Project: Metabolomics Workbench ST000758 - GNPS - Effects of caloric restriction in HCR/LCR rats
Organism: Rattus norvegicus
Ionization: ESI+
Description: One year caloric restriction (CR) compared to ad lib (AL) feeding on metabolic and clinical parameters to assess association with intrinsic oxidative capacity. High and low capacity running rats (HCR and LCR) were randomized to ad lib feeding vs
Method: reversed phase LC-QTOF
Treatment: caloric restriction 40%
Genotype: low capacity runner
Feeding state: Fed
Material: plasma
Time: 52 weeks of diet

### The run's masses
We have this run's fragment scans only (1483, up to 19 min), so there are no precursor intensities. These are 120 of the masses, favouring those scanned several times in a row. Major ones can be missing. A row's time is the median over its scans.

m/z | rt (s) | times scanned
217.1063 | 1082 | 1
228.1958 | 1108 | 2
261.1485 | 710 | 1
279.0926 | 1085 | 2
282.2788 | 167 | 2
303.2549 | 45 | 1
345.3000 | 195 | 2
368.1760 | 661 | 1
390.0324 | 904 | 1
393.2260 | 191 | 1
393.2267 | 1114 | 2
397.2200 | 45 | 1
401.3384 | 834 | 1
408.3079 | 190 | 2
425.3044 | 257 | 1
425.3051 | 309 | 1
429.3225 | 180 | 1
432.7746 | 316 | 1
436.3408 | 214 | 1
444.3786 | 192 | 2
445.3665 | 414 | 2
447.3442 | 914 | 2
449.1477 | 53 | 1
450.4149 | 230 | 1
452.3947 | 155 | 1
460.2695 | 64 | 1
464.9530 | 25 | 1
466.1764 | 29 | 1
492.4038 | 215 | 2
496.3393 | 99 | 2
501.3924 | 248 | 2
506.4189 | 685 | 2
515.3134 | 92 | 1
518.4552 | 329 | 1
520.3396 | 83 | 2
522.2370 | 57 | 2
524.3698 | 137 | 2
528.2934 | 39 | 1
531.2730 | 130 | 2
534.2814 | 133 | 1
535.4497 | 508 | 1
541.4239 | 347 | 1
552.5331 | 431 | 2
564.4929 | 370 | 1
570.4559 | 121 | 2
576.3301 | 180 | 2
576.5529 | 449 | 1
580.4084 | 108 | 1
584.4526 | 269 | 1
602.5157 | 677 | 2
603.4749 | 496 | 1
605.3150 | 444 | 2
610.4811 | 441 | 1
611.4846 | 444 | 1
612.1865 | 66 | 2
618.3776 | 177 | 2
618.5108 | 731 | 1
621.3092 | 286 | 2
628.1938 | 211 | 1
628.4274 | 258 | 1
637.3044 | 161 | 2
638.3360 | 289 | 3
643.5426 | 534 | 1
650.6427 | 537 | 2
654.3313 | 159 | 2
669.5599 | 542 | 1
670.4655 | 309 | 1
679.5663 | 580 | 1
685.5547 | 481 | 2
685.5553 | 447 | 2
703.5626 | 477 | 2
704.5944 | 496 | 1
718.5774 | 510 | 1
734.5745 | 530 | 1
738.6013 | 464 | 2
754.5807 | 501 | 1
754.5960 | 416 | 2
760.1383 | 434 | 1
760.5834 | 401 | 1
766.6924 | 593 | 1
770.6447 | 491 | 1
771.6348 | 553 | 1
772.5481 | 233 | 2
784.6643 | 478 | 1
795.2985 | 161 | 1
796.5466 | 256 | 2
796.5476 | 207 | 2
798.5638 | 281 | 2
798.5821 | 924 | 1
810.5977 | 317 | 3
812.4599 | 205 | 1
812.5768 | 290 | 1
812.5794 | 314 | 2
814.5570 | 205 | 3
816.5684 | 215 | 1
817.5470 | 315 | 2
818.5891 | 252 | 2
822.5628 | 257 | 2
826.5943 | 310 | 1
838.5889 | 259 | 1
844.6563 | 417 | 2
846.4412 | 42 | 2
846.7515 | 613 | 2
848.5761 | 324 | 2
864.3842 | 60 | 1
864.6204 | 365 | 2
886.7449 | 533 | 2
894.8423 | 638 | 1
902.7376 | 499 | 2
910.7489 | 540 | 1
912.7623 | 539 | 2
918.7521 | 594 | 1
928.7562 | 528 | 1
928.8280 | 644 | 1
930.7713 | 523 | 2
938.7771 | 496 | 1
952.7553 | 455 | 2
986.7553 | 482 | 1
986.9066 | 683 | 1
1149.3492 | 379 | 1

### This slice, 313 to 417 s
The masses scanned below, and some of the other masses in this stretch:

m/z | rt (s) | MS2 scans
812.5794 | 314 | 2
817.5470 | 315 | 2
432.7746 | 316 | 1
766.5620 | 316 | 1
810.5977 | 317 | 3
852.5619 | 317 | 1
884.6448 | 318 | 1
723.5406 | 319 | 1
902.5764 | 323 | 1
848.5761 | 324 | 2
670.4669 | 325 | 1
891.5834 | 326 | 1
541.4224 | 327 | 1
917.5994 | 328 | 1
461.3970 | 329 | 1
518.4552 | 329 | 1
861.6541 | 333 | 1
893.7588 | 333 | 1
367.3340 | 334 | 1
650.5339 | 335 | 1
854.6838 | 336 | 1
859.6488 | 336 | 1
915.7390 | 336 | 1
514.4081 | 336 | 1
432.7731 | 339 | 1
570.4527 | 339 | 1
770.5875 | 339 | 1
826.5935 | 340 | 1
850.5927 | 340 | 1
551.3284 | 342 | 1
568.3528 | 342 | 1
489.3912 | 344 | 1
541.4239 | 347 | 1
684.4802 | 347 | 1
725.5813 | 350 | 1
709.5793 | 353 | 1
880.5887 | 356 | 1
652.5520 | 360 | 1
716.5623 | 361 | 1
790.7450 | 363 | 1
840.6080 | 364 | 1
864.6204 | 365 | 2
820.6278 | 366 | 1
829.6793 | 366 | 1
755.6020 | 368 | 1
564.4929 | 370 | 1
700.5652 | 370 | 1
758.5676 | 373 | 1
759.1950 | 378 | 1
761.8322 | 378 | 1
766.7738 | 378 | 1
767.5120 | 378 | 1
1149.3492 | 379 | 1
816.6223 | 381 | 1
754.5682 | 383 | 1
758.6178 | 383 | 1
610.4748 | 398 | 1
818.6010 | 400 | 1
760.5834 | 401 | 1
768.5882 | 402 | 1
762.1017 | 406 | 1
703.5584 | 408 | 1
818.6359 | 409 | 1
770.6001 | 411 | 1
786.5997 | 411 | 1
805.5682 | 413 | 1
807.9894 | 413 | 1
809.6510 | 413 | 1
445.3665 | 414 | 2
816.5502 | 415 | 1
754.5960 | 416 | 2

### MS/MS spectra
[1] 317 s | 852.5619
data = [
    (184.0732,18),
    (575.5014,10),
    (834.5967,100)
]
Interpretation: Ion formula C43H83NO13P+; adduct and structure open. This scan alone may not settle the call. Much of the strong signal is not assigned to this ion.

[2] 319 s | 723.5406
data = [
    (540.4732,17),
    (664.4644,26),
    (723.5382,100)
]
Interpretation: C39H77N2NaO6P+; most likely C39H77N2O6P as [M+Na]+. No structure assigned. (p = 0.97).
Peak assignments:
  664.4644 C36H68NNaO6P+ (C3H9N lost)
  723.5382 C39H77N2NaO6P+ precursor

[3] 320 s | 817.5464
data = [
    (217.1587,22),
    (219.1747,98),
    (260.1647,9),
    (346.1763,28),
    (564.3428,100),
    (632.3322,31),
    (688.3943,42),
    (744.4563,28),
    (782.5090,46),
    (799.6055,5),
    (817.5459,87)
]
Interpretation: C48H73N4O7+; most likely C48H69N3O7 as [M+NH4]+. No structure assigned. (p = 0.74). Likely class: Benzene and substituted derivatives.
Peak assignments:
  217.1587 C15H21O+
  219.1747 C15H23O+
  260.1647 C16H22NO2+
  346.1763 C18H24N3O4+
  564.3428 C33H46N3O5+
  632.3322 C36H46N3O7+
  688.3943 C40H54N3O7+
  744.4563 C44H62N3O7+ (C4H11N lost)
  782.5090 C48H68N3O6+ (H2O + NH3 lost)
  817.5459 C48H73N4O7+ precursor
Possible structures for C48H69N3O7 [M+NH4]+ (probability):
  CC(C)(C)c1cc(Cn2c(=O)n(Cc3cc(C(C)(C)C)c(O)c(C(C)(C)C)c3)c(=O)n(C(O)c3cc(C(C)(C)C)c(O)c(C(C)(C)C)c3)c2=O)cc(C(C)(C)C)c1O (in silico): 12%
  CC(C)(C)c1cc(Cn2c(=O)n(Cc3cc(C(C)(C)C)c(O)c(C(C)(C)C)c3)c(=O)n(Cc3cc(C(C)(C)C)c(O)c(C(C)(C)CO)c3)c2=O)cc(C(C)(C)C)c1O (in silico): 4%
  none of these: 84%

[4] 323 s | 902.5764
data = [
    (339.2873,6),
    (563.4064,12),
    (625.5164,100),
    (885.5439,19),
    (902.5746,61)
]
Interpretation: PI 38:5, C47H81O13P, [M+NH4]+; phosphatidylinositol by its class-specific fragments.
Peak assignments:
  563.4064 C30H60O7P+
  902.5746 C47H85NO13P+ precursor

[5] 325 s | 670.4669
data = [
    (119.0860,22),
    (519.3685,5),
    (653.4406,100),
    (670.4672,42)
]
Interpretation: C40H64NO7+; most likely C40H60O7 as [M+NH4]+. No structure assigned. (p = 0.79).
Peak assignments:
  119.0860 C9H11+
  519.3685 C31H51O6+
  653.4406 C40H61O7+ (NH3 lost)
  670.4672 C40H64NO7+ precursor

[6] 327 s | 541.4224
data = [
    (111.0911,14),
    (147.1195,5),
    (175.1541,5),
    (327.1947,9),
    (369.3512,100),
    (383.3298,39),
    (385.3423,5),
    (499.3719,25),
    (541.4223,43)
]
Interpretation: Ion formula C35H57O4+; adduct and structure open. (p = 0.98). Likely class: Steroids and steroid derivatives.
Peak assignments:
  327.1947 C21H27O3+
  369.3512 C27H45+
  383.3298 C27H43O+
  541.4223 C35H57O4+ precursor

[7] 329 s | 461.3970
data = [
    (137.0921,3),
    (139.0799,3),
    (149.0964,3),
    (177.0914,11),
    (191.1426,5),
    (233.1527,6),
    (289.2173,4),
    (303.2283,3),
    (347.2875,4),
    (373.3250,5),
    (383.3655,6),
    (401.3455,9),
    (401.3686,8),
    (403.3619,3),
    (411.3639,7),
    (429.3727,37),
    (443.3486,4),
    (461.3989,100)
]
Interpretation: Best ion formula, uncertain: C30H53O3+. (p = 0.84).
Peak assignments:
  149.0964 C10H13O+
  177.0914 C11H13O2+
  191.1426 C13H19O+
  233.1527 C15H21O2+
  289.2173 C19H29O2+
  383.3655 C28H47+ (C2H6O3 lost)
  411.3639 C29H47O+
  429.3727 C29H49O2+ (CH4O lost)
  461.3989 C30H53O3+ precursor

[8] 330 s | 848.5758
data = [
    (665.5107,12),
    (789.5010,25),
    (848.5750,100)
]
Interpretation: Probably PC 38:4;O, C46H84NO9P, as [M+Na]+. (p = 0.88).
Peak assignments:
  789.5010 C43H75NaO9P+ (C3H9N lost)
  848.5750 C46H84NNaO9P+ precursor

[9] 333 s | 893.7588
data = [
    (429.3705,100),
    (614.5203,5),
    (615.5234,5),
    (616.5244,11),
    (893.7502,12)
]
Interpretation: Best ion formula, uncertain: C58H101O6+. This scan alone may not settle the call.

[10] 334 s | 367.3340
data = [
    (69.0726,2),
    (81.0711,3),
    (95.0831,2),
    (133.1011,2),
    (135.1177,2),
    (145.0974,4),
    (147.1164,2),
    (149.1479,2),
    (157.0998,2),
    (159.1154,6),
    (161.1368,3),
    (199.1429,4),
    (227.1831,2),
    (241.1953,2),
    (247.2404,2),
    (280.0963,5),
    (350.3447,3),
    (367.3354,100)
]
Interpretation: Best ion formula, uncertain: C27H43+.

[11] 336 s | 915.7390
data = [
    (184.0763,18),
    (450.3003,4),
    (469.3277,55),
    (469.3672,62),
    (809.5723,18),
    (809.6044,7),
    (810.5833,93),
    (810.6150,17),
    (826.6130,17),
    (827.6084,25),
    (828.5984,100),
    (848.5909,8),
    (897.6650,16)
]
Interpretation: Best ion formula, uncertain: C58H100NaO6+. This scan alone may not settle the call.

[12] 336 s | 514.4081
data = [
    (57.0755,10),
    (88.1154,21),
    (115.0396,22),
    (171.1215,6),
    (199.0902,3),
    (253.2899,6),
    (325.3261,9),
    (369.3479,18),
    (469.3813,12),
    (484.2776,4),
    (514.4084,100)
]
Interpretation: Best ion formula, uncertain: C29H56NO6+.

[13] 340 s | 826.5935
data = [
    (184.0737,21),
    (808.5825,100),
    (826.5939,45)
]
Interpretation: Probably PC 38:4;O, C46H84NO9P, as [M+H]+. (p = 0.71).
Peak assignments:
  184.0737 C5H15NO4P+
  808.5825 C46H83NO8P+ (H2O lost)
  826.5939 C46H85NO9P+ precursor

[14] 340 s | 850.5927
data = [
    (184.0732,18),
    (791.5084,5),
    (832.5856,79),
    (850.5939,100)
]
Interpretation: A weak lead: PC 40:6;O, C48H84NO9P, [M+H]+. (p = 0.64).
Peak assignments:
  184.0732 C5H15NO4P+
  832.5856 C48H83NO8P+ (H2O lost)
  850.5939 C48H85NO9P+ precursor

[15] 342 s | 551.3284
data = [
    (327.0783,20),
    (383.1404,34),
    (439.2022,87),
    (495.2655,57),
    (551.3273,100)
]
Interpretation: [M+H]+ of C34H47O4P; best candidate, uncertain: bis(2,4-ditert-butylphenyl) phenyl phosphate, CC(C)(C)c1ccc(OP(=O)(Oc2ccccc2)Oc2ccc(C(C)(C)C)cc2C(C)(C)C)c(C(C)(C)C)c1. (p = 0.55).
Peak assignments:
  327.0783 C18H16O4P+
  383.1404 C22H24O4P+
  439.2022 C26H32O4P+
  495.2655 C30H40O4P+ (C4H8 lost)
  551.3273 C34H48O4P+ precursor
Possible structures for C34H47O4P [M+H]+ (probability):
  bis(2,4-ditert-butylphenyl) phenyl phosphate, CC(C)(C)c1ccc(OP(=O)(Oc2ccccc2)Oc2ccc(C(C)(C)C)cc2C(C)(C)C)c(C(C)(C)C)c1: 55%
  none of these: 45%

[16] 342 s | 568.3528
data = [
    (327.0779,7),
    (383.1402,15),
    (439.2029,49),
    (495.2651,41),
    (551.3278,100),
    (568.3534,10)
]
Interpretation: Appears at about the same time as scan 15, and together they fit one molecule, C34H47O4P, as [M+H]+ there and [M+NH4]+ here. The ion is then C34H51NO4P+.
Peak assignments:
  327.0779 C18H16O4P+
  383.1402 C22H24O4P+
  439.2029 C26H32O4P+
  495.2651 C30H40O4P+ (C4H11N lost)
  551.3278 C34H48O4P+ (NH3 lost)
  568.3534 C34H51NO4P+ precursor
Possible structures for C34H47O4P [M+NH4]+ (probability):
  bis(2,4-ditert-butylphenyl) phenyl phosphate, CC(C)(C)c1ccc(OP(=O)(Oc2ccccc2)Oc2ccc(C(C)(C)C)cc2C(C)(C)C)c(C(C)(C)C)c1: 22%
  CC(C)(C)c1ccc(OP(=O)(Oc2ccc(C(C)(C)C)cc2)Oc2ccc(C(C)(C)C)cc2C(C)(C)C)cc1 (in silico): 12%
  none of these: 66%

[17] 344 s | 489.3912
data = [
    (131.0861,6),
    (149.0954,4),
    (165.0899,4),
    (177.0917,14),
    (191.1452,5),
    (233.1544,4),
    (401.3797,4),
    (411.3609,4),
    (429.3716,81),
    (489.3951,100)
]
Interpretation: Ion formula C31H53O4+; adduct and structure open. (p = 0.98).
Peak assignments:
  131.0861 C10H11+
  149.0954 C10H13O+
  177.0917 C11H13O2+
  233.1544 C15H21O2+
  401.3797 C28H49O+ (C3H4O3 lost)
  411.3609 C29H47O+ (C2H6O3 lost)
  429.3716 C29H49O2+ (C2H4O2 lost)
  489.3951 C31H53O4+ precursor

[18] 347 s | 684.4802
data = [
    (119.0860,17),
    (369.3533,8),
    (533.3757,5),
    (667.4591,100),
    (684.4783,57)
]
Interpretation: Precursor loses NH3 to 667.4591. Fragments with one fitting formula: 119.0860 C9H11+. Formula: undetermined. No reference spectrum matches.

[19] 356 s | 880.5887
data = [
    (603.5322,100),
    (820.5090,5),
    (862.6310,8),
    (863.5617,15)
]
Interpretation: phosphatidylinositol; PI 36:2; C45H83O13P; [M+NH4]+.
Peak assignments:
  603.5322 C39H71O4+
  863.5617 C45H84O13P+ (NH3 lost)

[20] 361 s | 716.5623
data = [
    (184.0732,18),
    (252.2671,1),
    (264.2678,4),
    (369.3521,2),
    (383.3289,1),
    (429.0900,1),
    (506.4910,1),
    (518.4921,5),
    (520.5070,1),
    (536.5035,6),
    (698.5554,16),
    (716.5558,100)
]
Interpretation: Precursor loses H2O to 698.5554, C6H12O6 to 536.5035. Candidate ion formulas, none certain: C47H74NO4+, score 0.34. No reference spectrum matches.

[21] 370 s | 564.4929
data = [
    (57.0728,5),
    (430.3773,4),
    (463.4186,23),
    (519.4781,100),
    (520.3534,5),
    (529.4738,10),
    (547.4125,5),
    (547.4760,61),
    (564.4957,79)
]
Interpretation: Best ion formula, uncertain: C35H66NO4+. (p = 0.53).
Peak assignments:
  519.4781 C34H63O3+ (CH3NO lost)
  547.4760 C35H63O4+ (NH3 lost)
  564.4957 C35H66NO4+ precursor

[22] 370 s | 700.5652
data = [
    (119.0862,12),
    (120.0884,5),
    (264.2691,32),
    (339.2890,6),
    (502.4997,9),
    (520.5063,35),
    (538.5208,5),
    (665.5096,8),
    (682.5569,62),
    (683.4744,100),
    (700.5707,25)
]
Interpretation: Precursor loses H2O to 682.5569, C6H12O6 to 520.5063. Fragments with one fitting formula: 119.0862 C9H11+. Formula: undetermined. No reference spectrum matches.

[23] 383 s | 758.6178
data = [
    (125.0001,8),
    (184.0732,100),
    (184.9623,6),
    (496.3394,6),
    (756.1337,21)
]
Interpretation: C42H85N3O6P+; most likely C42H81N2O6P as [M+NH4]+. No structure assigned. (p = 0.81).
Peak assignments:
  125.0001 C2H6O4P+

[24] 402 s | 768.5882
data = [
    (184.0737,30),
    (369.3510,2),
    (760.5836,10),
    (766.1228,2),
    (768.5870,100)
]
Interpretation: Level 3: PC O-36:4 | C44H82NO7P | [M+H]+.
Peak assignments:
  184.0737 C5H15NO4P+
  369.3510 C27H45+
  768.5870 C44H83NO7P+ precursor

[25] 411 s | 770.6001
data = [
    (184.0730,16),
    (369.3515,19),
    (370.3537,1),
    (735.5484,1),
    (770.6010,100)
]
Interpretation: Level 3: PC O-36:3 | C44H84NO7P | [M+H]+.
Peak assignments:
  184.0730 C5H15NO4P+
  369.3515 C27H45+
  770.6010 C44H85NO7P+ precursor

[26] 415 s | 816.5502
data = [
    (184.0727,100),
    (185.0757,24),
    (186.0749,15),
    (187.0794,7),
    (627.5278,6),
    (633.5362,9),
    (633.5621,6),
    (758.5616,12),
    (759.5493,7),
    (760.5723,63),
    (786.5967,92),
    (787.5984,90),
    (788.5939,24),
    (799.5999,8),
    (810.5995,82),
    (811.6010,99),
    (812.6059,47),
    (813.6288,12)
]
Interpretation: Best ion formula, uncertain: C47H79NO8P+.

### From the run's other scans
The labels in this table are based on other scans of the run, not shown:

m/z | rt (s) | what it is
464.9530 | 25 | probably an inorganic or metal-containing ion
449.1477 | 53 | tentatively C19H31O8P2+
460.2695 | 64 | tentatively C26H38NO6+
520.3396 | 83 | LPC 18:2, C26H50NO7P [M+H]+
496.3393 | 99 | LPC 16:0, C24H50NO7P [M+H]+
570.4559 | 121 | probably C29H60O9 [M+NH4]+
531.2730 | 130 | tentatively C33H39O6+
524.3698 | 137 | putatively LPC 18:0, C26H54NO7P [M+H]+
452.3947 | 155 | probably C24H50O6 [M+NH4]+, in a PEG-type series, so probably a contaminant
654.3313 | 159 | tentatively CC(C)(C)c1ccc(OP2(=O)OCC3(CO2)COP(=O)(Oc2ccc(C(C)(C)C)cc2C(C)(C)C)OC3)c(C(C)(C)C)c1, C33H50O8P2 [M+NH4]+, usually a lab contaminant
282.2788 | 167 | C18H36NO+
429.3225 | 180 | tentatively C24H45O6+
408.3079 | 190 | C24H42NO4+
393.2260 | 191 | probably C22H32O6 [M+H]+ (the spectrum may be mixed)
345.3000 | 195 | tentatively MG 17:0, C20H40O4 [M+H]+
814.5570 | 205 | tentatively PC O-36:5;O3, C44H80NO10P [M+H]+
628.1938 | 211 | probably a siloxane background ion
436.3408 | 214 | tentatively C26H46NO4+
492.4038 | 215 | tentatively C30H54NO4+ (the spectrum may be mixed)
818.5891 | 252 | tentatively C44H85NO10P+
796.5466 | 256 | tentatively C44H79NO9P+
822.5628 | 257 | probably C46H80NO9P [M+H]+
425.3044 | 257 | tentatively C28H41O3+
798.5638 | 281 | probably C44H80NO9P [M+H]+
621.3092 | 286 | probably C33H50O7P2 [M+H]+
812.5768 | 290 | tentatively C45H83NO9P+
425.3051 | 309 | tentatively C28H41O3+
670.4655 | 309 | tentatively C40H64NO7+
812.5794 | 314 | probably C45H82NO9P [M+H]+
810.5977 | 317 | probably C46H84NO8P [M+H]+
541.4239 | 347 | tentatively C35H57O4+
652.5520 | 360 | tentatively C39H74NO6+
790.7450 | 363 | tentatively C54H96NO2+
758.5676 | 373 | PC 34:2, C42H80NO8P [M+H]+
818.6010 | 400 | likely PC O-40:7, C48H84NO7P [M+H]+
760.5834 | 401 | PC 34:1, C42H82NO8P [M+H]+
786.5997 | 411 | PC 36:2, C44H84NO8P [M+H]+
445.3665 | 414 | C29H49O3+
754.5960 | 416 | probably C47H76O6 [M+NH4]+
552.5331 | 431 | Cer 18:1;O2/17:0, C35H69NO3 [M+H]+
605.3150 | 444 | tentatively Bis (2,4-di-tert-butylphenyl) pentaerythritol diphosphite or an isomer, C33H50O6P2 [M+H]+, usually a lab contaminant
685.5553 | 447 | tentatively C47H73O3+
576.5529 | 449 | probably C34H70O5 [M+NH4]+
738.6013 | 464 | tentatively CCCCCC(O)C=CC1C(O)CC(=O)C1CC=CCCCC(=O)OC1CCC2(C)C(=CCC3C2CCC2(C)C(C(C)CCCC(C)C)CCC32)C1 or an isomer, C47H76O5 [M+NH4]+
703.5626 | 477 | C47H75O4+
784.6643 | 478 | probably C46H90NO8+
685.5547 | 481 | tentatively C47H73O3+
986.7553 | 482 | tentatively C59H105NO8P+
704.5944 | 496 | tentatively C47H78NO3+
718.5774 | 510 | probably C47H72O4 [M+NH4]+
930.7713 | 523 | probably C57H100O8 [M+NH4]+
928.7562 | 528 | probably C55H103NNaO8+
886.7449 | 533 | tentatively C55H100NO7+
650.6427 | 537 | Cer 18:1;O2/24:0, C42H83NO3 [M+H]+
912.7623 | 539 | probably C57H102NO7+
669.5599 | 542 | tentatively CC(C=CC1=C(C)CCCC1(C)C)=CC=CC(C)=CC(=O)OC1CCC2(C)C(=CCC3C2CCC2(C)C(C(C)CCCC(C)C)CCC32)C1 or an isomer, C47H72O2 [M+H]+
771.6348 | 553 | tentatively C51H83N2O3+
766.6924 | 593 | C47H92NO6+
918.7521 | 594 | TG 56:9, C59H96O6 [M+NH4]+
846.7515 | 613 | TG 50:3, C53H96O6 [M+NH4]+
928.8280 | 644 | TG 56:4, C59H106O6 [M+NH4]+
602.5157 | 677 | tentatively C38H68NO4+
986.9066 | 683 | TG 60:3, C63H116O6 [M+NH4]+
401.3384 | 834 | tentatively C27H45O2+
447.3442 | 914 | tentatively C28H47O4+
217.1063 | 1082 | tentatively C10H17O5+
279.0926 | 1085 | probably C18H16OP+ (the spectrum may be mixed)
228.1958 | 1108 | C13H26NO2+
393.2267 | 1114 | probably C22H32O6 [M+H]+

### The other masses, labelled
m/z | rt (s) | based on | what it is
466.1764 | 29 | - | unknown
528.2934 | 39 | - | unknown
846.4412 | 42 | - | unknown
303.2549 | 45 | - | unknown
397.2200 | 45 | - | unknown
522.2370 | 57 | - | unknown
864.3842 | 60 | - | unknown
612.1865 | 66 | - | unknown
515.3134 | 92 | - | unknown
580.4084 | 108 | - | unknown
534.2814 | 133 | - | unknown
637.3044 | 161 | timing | probably [M+H]+ of the molecule that gives 654.3313 (C33H50O8P2), usually a lab contaminant
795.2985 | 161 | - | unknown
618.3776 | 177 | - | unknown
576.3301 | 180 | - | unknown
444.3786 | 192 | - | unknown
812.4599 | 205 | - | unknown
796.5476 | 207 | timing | probably [M+H-H2O]+ of the molecule that gives 814.5570 (tentatively PC O-36:5;O3)
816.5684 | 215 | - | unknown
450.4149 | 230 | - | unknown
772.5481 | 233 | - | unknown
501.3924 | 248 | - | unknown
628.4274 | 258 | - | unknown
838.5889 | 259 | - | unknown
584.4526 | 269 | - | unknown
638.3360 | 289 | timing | probably [M+NH4]+ of the molecule that gives 621.3092 (C33H50O7P2)
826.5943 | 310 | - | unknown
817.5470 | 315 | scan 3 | probably C48H69N3O7 [M+NH4]+
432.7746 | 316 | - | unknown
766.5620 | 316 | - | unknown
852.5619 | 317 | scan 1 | probably C43H83NO13P+ (the spectrum may be mixed)
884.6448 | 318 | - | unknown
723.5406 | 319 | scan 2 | probably C39H77N2O6P [M+Na]+
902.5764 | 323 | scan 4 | PI 38:5, C47H81O13P [M+NH4]+
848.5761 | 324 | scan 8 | likely PC 38:4;O, C46H84NO9P [M+Na]+
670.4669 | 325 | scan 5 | probably C40H60O7 [M+NH4]+
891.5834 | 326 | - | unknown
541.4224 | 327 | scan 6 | C35H57O4+
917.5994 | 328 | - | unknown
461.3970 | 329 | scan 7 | tentatively C30H53O3+
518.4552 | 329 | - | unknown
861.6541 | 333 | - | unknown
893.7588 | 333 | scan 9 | tentatively C58H101O6+
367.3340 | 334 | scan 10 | tentatively C27H43+
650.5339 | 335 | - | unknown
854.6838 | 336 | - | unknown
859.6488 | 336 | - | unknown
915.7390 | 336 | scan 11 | tentatively C58H100NaO6+
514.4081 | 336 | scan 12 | tentatively C29H56NO6+
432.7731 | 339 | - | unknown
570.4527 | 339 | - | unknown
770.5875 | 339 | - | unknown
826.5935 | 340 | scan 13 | likely PC 38:4;O, C46H84NO9P [M+H]+
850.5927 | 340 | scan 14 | tentatively PC 40:6;O, C48H84NO9P [M+H]+
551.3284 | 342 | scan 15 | tentatively bis(2,4-ditert-butylphenyl) phenyl phosphate, C34H47O4P [M+H]+, usually a lab contaminant
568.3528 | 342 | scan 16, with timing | probably [M+NH4]+ of the molecule that gives 551.3284 (tentatively bis(2,4-ditert-butylphenyl) phenyl phosphate), usually a lab contaminant
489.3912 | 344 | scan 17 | C31H53O4+
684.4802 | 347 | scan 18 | unknown
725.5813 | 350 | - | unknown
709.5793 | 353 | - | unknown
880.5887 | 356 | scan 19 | PI 36:2, C45H83O13P [M+NH4]+
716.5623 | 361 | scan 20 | unknown
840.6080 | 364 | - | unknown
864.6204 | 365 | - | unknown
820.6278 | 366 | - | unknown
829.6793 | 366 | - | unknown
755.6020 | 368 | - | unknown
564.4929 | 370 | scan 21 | tentatively C35H66NO4+
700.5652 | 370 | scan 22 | unknown
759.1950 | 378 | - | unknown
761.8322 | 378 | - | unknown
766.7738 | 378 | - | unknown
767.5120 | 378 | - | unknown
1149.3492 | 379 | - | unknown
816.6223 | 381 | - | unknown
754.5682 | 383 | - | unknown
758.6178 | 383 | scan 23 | probably C42H81N2O6P [M+NH4]+
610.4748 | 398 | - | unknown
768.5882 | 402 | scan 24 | PC O-36:4, C44H82NO7P [M+H]+
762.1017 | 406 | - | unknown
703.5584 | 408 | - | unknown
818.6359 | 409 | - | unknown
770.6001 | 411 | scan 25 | PC O-36:3, C44H84NO7P [M+H]+
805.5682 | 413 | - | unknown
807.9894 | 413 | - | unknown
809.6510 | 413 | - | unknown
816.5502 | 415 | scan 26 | tentatively C47H79NO8P+
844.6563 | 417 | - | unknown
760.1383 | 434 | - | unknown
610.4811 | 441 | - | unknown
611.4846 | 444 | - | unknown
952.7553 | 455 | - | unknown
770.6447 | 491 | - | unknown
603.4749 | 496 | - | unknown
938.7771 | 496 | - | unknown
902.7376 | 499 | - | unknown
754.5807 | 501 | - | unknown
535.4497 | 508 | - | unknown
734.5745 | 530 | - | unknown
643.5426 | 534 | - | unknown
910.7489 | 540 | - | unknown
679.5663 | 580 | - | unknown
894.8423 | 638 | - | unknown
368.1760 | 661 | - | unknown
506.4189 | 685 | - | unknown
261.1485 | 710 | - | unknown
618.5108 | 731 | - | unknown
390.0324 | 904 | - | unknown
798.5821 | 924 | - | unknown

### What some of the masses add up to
- At 159 s, 2 masses probably come from one molecule, tentatively CC(C)(C)c1ccc(OP2(=O)OCC3(CO2)COP(=O)(Oc2ccc(C(C)(C)C)cc2C(C)(C)C)OC3)c(C(C)(C)C)c1 (C33H50O8P2), usually a lab contaminant: 654.3313 [M+NH4]+ and 637.3044 [M+H]+.
- At 205 s, 2 masses probably come from one molecule, tentatively PC O-36:5;O3 (C44H80NO10P): 814.5570 [M+H]+ and 796.5476 [M+H-H2O]+.
- At 286 s, 2 masses probably come from one molecule, C33H50O7P2: 621.3092 [M+H]+ and 638.3360 [M+NH4]+.
- At 342 s, 2 masses probably come from one molecule, tentatively bis(2,4-ditert-butylphenyl) phenyl phosphate (C34H47O4P), usually a lab contaminant: 551.3284 [M+H]+ and 568.3528 [M+NH4]+.